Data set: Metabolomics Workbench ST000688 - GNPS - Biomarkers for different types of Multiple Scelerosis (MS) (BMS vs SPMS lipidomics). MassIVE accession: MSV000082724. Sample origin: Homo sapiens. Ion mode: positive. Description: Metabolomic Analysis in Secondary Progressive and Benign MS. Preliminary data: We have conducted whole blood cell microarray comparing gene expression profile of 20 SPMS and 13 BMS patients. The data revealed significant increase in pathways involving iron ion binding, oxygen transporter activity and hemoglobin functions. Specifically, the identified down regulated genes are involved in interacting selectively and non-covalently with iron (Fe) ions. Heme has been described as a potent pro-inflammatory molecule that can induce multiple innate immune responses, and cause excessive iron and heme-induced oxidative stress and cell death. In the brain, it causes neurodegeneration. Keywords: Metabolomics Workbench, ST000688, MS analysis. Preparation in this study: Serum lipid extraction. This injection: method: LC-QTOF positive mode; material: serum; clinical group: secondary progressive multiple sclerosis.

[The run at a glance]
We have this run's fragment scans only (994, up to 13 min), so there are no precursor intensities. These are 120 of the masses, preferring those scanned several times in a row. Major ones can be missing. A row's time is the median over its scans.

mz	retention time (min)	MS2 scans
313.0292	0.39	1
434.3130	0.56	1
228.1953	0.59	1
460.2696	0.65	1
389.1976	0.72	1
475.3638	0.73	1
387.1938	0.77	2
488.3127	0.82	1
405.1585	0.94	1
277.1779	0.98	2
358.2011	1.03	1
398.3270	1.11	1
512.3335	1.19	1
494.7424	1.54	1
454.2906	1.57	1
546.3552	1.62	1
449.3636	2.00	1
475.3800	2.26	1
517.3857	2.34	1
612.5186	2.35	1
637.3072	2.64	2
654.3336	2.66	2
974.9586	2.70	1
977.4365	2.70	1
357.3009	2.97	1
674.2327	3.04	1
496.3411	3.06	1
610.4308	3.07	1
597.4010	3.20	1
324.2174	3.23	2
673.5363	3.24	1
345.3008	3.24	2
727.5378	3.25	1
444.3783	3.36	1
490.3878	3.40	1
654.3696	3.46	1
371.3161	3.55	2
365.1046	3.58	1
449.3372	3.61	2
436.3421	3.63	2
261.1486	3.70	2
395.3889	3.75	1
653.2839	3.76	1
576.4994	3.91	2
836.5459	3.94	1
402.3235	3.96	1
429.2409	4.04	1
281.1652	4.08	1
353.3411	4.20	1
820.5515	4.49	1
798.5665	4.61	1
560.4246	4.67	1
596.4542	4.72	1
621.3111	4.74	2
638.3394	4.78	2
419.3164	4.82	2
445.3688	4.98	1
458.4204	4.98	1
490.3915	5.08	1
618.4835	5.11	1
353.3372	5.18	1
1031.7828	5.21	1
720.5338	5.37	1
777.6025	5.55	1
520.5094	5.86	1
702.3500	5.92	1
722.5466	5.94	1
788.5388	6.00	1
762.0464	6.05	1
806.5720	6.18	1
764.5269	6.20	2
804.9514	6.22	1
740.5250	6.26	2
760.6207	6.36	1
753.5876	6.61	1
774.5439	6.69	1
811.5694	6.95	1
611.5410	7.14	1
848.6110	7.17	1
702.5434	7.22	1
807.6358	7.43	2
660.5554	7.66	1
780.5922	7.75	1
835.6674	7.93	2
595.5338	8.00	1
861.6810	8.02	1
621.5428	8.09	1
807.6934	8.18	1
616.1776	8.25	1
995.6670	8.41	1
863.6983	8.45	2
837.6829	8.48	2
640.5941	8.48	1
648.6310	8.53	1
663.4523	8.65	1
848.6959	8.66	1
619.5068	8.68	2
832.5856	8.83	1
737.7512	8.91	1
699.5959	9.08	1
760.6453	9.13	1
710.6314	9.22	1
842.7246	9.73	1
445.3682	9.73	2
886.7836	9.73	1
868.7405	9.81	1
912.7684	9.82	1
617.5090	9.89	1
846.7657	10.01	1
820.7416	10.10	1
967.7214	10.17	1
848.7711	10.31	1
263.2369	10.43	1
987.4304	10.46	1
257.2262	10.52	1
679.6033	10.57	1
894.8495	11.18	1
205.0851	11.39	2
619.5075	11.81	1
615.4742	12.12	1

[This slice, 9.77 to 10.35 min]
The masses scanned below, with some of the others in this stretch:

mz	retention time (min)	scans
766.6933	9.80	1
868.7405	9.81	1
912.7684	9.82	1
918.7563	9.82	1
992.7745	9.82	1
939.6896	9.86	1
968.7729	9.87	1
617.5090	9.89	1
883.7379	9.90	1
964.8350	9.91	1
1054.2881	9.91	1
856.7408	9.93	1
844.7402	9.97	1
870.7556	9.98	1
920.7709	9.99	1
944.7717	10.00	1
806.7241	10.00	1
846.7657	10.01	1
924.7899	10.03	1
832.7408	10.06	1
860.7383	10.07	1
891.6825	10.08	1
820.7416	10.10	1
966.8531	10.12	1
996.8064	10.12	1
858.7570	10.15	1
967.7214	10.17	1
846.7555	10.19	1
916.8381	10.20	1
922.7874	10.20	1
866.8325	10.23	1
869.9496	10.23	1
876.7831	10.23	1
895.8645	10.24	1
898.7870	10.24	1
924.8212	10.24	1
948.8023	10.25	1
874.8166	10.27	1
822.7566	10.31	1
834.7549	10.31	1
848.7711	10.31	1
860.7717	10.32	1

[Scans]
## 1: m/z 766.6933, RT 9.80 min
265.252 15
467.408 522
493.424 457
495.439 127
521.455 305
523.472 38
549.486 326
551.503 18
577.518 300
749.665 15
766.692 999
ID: triacylglycerol; TG 44:1; C47H88O6; [M+NH4]+. Only the total of carbons and double bonds is known.
Peaks: 467.408 C29H55O4+ | 493.424 C31H57O4+ | 495.439 C31H59O4+ | 521.455 C33H61O4+ | 523.472 C33H63O4+ | 549.486 C35H65O4+ | 577.518 C37H69O4+ | 766.692 precursor

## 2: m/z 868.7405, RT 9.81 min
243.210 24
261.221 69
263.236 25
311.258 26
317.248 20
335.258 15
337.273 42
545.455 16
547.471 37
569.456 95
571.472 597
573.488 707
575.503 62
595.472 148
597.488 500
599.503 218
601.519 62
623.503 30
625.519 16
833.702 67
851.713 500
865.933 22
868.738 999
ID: Lipid: TG 52:6 (C55H94O6, [M+NH4]+).
Peaks: 261.221 C18H29O+ | 337.273 C21H37O3+ | 547.471 C35H63O4+ | 569.456 C37H61O4+ | 571.472 C37H63O4+ | 573.488 C37H65O4+ | 575.503 C37H67O4+ | 595.472 C39H63O4+ | 597.488 C39H65O4+ | 599.503 C39H67O4+ | 601.519 C39H69O4+ | 623.503 C41H67O4+ | 833.702 C55H93O5+ | 851.713 C55H95O6+ | 868.738 precursor

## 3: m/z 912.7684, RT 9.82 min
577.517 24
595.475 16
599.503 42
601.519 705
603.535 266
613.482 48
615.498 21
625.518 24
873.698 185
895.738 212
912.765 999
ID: Ion formula probably C57H102NO7+.
Peaks: 599.503 C39H67O4+ | 601.519 C39H69O4+ | 603.535 C39H71O4+ | 613.482 C39H65O5+ | 895.738 C57H99O7+ | 912.765 precursor

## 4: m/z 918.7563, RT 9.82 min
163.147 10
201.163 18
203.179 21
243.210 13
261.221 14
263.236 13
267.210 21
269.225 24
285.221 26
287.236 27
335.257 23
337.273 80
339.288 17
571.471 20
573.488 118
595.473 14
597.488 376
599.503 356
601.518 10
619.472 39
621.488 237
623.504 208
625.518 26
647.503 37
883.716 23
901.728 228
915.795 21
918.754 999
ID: [M+NH4]+ of TG 56:9, C59H96O6 (rule-based lipid annotation).
Peaks: 201.163 C15H21+ | 203.179 C15H23+ | 267.210 C20H27+ | 269.225 C20H29+ | 285.221 C20H29O+ | 287.236 C20H31O+ | 335.257 C21H35O3+ | 337.273 C21H37O3+ | 339.288 C21H39O3+ | 571.471 C37H63O4+ | 573.488 C37H65O4+ | 597.488 C39H65O4+ | 599.503 C39H67O4+ | 619.472 C41H63O4+ | 621.488 C41H65O4+ | 623.504 C41H67O4+ | 625.518 C41H69O4+ | 647.503 C43H67O4+ | 883.716 C59H95O5+ | 901.728 C59H97O6+ | 918.754 precursor

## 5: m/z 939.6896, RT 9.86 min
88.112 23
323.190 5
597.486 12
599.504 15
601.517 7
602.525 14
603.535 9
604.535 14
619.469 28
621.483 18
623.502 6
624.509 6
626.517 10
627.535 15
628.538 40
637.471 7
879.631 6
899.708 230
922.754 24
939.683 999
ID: Comes out with scan 4, and together they fit one molecule, C59H96O6, as [M+NH4]+ there and [M+K]+ here. The ion is then C59H96KO6+.
Peaks: 599.504 C39H67O4+ | 627.535 C41H71O4+ | 628.538 C41H72O4+• | 899.708 C59H95O6+ | 939.683 precursor

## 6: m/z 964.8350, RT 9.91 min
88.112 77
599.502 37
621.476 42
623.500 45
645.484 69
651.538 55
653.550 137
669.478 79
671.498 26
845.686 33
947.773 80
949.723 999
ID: Ion formula probably C62H110NO6+. A better scan would help confirm this.

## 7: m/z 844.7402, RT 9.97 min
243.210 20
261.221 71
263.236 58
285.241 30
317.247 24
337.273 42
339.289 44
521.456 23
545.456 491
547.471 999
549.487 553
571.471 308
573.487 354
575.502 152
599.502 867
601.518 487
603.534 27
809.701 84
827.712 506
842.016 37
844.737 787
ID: triacylglycerol; TG 50:4; C53H94O6; [M+NH4]+.
Peaks: 261.221 C18H29O+ | 263.236 C18H31O+ | 337.273 C21H37O3+ | 339.289 C21H39O3+ | 545.456 C35H61O4+ | 547.471 C35H63O4+ | 549.487 C35H65O4+ | 571.471 C37H63O4+ | 573.487 C37H65O4+ | 575.502 C37H67O4+ | 599.502 C39H67O4+ | 601.518 C39H69O4+ | 809.701 C53H93O5+ | 827.712 C53H95O6+ | 844.737 precursor

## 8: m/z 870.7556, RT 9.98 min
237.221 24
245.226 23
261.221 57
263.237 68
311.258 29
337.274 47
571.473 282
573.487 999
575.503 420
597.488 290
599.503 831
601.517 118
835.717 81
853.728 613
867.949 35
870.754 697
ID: [M+NH4]+ of TG 52:5, C55H96O6 (rule-based lipid annotation).
Peaks: 261.221 C18H29O+ | 263.237 C18H31O+ | 337.274 C21H37O3+ | 571.473 C37H63O4+ | 573.487 C37H65O4+ | 575.503 C37H67O4+ | 597.488 C39H65O4+ | 599.503 C39H67O4+ | 601.517 C39H69O4+ | 835.717 C55H95O5+ | 853.728 C55H97O6+ | 870.754 precursor

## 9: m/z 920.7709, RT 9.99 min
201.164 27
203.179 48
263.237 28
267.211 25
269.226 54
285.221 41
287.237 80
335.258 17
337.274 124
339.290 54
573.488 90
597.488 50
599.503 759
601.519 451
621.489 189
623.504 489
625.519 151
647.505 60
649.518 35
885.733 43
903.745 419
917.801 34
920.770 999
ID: [M+NH4]+ of TG 56:8, C59H98O6 (rule-based lipid annotation).
Peaks: 203.179 C15H23+ | 269.226 C20H29+ | 285.221 C20H29O+ | 287.237 C20H31O+ | 337.274 C21H37O3+ | 339.290 C21H39O3+ | 573.488 C37H65O4+ | 597.488 C39H65O4+ | 599.503 C39H67O4+ | 601.519 C39H69O4+ | 621.489 C41H65O4+ | 623.504 C41H67O4+ | 625.519 C41H69O4+ | 647.505 C43H67O4+ | 649.518 C43H69O4+ | 885.733 C59H97O5+ | 903.745 C59H99O6+ | 920.770 precursor

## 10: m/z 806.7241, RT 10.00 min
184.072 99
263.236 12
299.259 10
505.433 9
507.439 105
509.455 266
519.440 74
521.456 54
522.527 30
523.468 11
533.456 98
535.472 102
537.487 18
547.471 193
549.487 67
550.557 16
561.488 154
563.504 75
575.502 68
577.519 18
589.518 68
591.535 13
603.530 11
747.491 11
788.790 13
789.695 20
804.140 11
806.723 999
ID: [M+NH4]+ of TG 47:2, C50H92O6 (rule-based lipid annotation).
Peaks: 263.236 C18H31O+ | 507.439 C32H59O4+ | 509.455 C32H61O4+ | 519.440 C33H59O4+ | 521.456 C33H61O4+ | 523.468 C33H63O4+ | 533.456 C34H61O4+ | 535.472 C34H63O4+ | 537.487 C34H65O4+ | 547.471 C35H63O4+ | 549.487 C35H65O4+ | 550.557 C36H72NO2+ | 561.488 C36H65O4+ | 563.504 C36H67O4+ | 575.502 C37H67O4+ | 577.519 C37H69O4+ | 589.518 C38H69O4+ | 591.535 C38H71O4+ | 603.530 C39H71O4+ | 789.695 C50H93O6+ | 806.723 precursor

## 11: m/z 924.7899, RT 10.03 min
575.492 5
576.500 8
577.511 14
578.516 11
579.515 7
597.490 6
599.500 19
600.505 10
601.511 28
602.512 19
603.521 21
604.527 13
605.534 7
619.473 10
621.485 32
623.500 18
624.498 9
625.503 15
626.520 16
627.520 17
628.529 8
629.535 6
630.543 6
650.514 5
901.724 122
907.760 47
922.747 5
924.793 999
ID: The ion is C59H104NO6+. Confidence 0.90. Likely class: Glycerolipids. The selected precursor is its M+2 isotope peak.

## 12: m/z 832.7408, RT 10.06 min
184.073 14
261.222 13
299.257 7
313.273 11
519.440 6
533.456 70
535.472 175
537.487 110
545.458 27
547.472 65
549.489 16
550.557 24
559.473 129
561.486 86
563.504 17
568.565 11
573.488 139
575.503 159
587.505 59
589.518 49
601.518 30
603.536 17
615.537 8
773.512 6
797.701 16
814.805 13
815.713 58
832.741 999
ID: Lipid: TG 49:3 (C52H94O6, [M+NH4]+).
Peaks: 261.222 C18H29O+ | 299.257 C18H35O3+ | 313.273 C19H37O3+ | 533.456 C34H61O4+ | 535.472 C34H63O4+ | 537.487 C34H65O4+ | 545.458 C35H61O4+ | 547.472 C35H63O4+ | 549.489 C35H65O4+ | 550.557 C36H72NO2+ | 559.473 C36H63O4+ | 561.486 C36H65O4+ | 563.504 C36H67O4+ | 568.565 C36H74NO3+ | 573.488 C37H65O4+ | 575.503 C37H67O4+ | 587.505 C38H67O4+ | 589.518 C38H69O4+ | 601.518 C39H69O4+ | 603.536 C39H71O4+ | 615.537 C40H71O4+ | 797.701 C52H93O5+ | 815.713 C52H95O6+ | 832.741 precursor

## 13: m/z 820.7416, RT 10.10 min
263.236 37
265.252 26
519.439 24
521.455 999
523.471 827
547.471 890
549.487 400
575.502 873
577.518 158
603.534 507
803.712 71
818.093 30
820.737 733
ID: triacylglycerol; TG 48:2; C51H94O6; [M+NH4]+.
Peaks: 521.455 C33H61O4+ | 523.471 C33H63O4+ | 547.471 C35H63O4+ | 549.487 C35H65O4+ | 575.502 C37H67O4+ | 577.518 C37H69O4+ | 603.534 C39H71O4+ | 803.712 C51H95O6+ | 820.737 precursor

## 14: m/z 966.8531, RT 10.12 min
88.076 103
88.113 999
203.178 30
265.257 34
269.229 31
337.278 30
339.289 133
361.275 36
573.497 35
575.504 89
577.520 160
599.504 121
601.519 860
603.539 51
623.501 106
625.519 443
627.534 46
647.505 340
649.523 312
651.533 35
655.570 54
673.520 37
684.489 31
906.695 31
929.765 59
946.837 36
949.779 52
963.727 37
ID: Ion formula probably C62H112NO6+. Confidence 0.70.
Peaks: 339.289 C21H39O3+ | 577.520 C37H69O4+ | 599.504 C39H67O4+ | 601.519 C39H69O4+ | 623.501 C41H67O4+ | 625.519 C41H69O4+ | 627.534 C41H71O4+ | 649.523 C39H71NO6+•

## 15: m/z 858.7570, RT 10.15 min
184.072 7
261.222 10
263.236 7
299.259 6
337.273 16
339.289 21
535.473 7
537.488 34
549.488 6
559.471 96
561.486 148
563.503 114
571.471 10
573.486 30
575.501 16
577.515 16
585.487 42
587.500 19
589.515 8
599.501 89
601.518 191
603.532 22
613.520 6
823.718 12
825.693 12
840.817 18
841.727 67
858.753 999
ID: [M+NH4]+ of TG 51:4, C54H96O6 (rule-based lipid annotation).
Peaks: 261.222 C18H29O+ | 337.273 C21H37O3+ | 339.289 C21H39O3+ | 537.488 C34H65O4+ | 559.471 C36H63O4+ | 561.486 C36H65O4+ | 563.503 C36H67O4+ | 571.471 C37H63O4+ | 573.486 C37H65O4+ | 575.501 C37H67O4+ | 577.515 C37H69O4+ | 585.487 C38H65O4+ | 587.500 C38H67O4+ | 599.501 C39H67O4+ | 601.518 C39H69O4+ | 603.532 C39H71O4+ | 823.718 C54H95O5+ | 841.727 C54H97O6+ | 858.753 precursor

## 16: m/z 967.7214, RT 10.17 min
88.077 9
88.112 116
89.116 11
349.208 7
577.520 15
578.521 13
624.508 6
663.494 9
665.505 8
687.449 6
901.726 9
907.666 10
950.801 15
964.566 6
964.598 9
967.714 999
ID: Ion formula probably C61H100KO6+. This ion alone may not settle the call.

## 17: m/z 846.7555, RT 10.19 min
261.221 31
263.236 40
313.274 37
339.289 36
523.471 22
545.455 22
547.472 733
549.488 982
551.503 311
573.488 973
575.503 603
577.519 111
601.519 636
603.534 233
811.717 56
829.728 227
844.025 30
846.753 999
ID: triacylglycerol; TG 50:3; C53H96O6; [M+NH4]+.
Peaks: 263.236 C18H31O+ | 547.472 C35H63O4+ | 549.488 C35H65O4+ | 551.503 C35H67O4+ | 573.488 C37H65O4+ | 575.503 C37H67O4+ | 577.519 C37H69O4+ | 601.519 C39H69O4+ | 603.534 C39H71O4+ | 811.717 C53H95O5+ | 829.728 C53H97O6+ | 846.753 precursor

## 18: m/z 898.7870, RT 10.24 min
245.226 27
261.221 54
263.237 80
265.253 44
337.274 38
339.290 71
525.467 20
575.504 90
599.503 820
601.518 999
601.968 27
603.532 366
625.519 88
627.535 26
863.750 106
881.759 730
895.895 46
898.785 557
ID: triacylglycerol; TG 54:5; C57H100O6; [M+NH4]+.
Peaks: 261.221 C18H29O+ | 263.237 C18H31O+ | 265.253 C18H33O+ | 339.290 C21H39O3+ | 575.504 C37H67O4+ | 599.503 C39H67O4+ | 601.518 C39H69O4+ | 603.532 C39H71O4+ | 625.519 C41H69O4+ | 863.750 C57H99O5+ | 881.759 C57H101O6+ | 898.785 precursor

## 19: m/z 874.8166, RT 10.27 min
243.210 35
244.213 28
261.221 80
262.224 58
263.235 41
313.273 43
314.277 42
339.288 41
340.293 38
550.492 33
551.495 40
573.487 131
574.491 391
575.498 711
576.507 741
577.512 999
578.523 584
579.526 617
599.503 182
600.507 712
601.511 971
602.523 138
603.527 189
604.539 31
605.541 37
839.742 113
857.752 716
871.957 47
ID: Ion formula probably C56H108NO5+.

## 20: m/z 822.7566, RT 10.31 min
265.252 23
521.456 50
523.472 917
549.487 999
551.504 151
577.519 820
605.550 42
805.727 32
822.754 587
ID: Level 3: TG 48:1 | C51H96O6 | [M+NH4]+.
Peaks: 521.456 C33H61O4+ | 523.472 C33H63O4+ | 549.487 C35H65O4+ | 551.504 C35H67O4+ | 577.519 C37H69O4+ | 605.550 C39H73O4+ | 822.754 precursor

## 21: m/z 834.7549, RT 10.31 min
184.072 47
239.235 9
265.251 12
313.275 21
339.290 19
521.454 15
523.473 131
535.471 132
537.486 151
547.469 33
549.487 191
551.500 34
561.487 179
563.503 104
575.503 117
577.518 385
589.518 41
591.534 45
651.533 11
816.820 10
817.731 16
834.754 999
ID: triacylglycerol; TG 49:2; C52H96O6; [M+NH4]+. Only the total of carbons and double bonds is known.
Peaks: 313.275 C19H37O3+ | 339.290 C21H39O3+ | 523.473 C33H63O4+ | 535.471 C34H63O4+ | 537.486 C34H65O4+ | 547.469 C35H63O4+ | 549.487 C35H65O4+ | 551.500 C35H67O4+ | 561.487 C36H65O4+ | 563.503 C36H67O4+ | 575.503 C37H67O4+ | 577.518 C37H69O4+ | 589.518 C38H69O4+ | 591.534 C38H71O4+ | 817.731 C52H97O6+ | 834.754 precursor

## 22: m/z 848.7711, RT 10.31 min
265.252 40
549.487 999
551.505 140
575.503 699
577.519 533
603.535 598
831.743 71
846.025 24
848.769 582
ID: triacylglycerol; TG 50:2; C53H98O6; [M+NH4]+.
Peaks: 265.252 C18H33O+ | 549.487 C35H65O4+ | 551.505 C35H67O4+ | 575.503 C37H67O4+ | 577.519 C37H69O4+ | 603.535 C39H71O4+ | 831.743 C53H99O6+ | 848.769 precursor

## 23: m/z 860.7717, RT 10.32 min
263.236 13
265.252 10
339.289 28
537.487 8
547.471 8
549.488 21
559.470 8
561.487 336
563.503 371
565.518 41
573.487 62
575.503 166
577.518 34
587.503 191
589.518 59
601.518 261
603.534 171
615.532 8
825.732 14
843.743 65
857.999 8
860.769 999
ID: Lipid: TG 51:3 (C54H98O6, [M+NH4]+).
Peaks: 339.289 C21H39O3+ | 549.488 C35H65O4+ | 561.487 C36H65O4+ | 563.503 C36H67O4+ | 565.518 C36H69O4+ | 573.487 C37H65O4+ | 575.503 C37H67O4+ | 577.518 C37H69O4+ | 587.503 C38H67O4+ | 589.518 C38H69O4+ | 601.518 C39H69O4+ | 603.534 C39H71O4+ | 843.743 C54H99O6+ | 860.769 precursor

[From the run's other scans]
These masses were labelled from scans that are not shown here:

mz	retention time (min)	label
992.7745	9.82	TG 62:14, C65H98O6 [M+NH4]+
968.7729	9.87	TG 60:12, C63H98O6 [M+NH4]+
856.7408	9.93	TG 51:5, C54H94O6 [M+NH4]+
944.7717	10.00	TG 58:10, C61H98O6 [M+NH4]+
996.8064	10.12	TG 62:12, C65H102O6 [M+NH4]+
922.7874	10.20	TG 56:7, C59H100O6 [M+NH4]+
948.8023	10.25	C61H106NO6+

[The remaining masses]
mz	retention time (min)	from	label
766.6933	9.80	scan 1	TG 44:1, C47H88O6 [M+NH4]+
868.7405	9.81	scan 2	TG 52:6, C55H94O6 [M+NH4]+
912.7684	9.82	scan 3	tentatively C57H102NO7+
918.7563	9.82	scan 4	TG 56:9, C59H96O6 [M+NH4]+
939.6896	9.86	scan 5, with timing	probably [M+K]+ of the molecule that gives 918.7563 (TG 56:9)
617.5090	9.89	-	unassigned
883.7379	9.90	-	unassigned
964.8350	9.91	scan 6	tentatively C62H110NO6+
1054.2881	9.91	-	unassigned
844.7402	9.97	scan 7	TG 50:4, C53H94O6 [M+NH4]+
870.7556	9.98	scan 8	TG 52:5, C55H96O6 [M+NH4]+
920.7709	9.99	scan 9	TG 56:8, C59H98O6 [M+NH4]+
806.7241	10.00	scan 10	TG 47:2, C50H92O6 [M+NH4]+
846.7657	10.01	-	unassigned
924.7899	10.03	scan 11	perhaps an isotope peak of C59H104NO6+
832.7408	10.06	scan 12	TG 49:3, C52H94O6 [M+NH4]+
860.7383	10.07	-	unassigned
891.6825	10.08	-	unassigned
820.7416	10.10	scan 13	TG 48:2, C51H94O6 [M+NH4]+
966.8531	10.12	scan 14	tentatively C62H112NO6+
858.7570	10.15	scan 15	TG 51:4, C54H96O6 [M+NH4]+
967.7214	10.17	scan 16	tentatively C61H100KO6+
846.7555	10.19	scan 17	TG 50:3, C53H96O6 [M+NH4]+
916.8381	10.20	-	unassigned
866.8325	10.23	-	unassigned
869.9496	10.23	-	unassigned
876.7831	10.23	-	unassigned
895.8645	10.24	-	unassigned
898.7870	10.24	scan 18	TG 54:5, C57H100O6 [M+NH4]+
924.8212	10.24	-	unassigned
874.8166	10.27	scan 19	tentatively C56H108NO5+
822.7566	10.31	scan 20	TG 48:1, C51H96O6 [M+NH4]+
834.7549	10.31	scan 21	TG 49:2, C52H96O6 [M+NH4]+
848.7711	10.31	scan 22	TG 50:2, C53H98O6 [M+NH4]+
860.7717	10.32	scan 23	TG 51:3, C54H98O6 [M+NH4]+

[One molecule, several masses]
- At 9.82 min, 2 masses probably come from one molecule, TG 56:9 (C59H96O6): 918.7563 [M+NH4]+ and 939.6896 [M+K]+.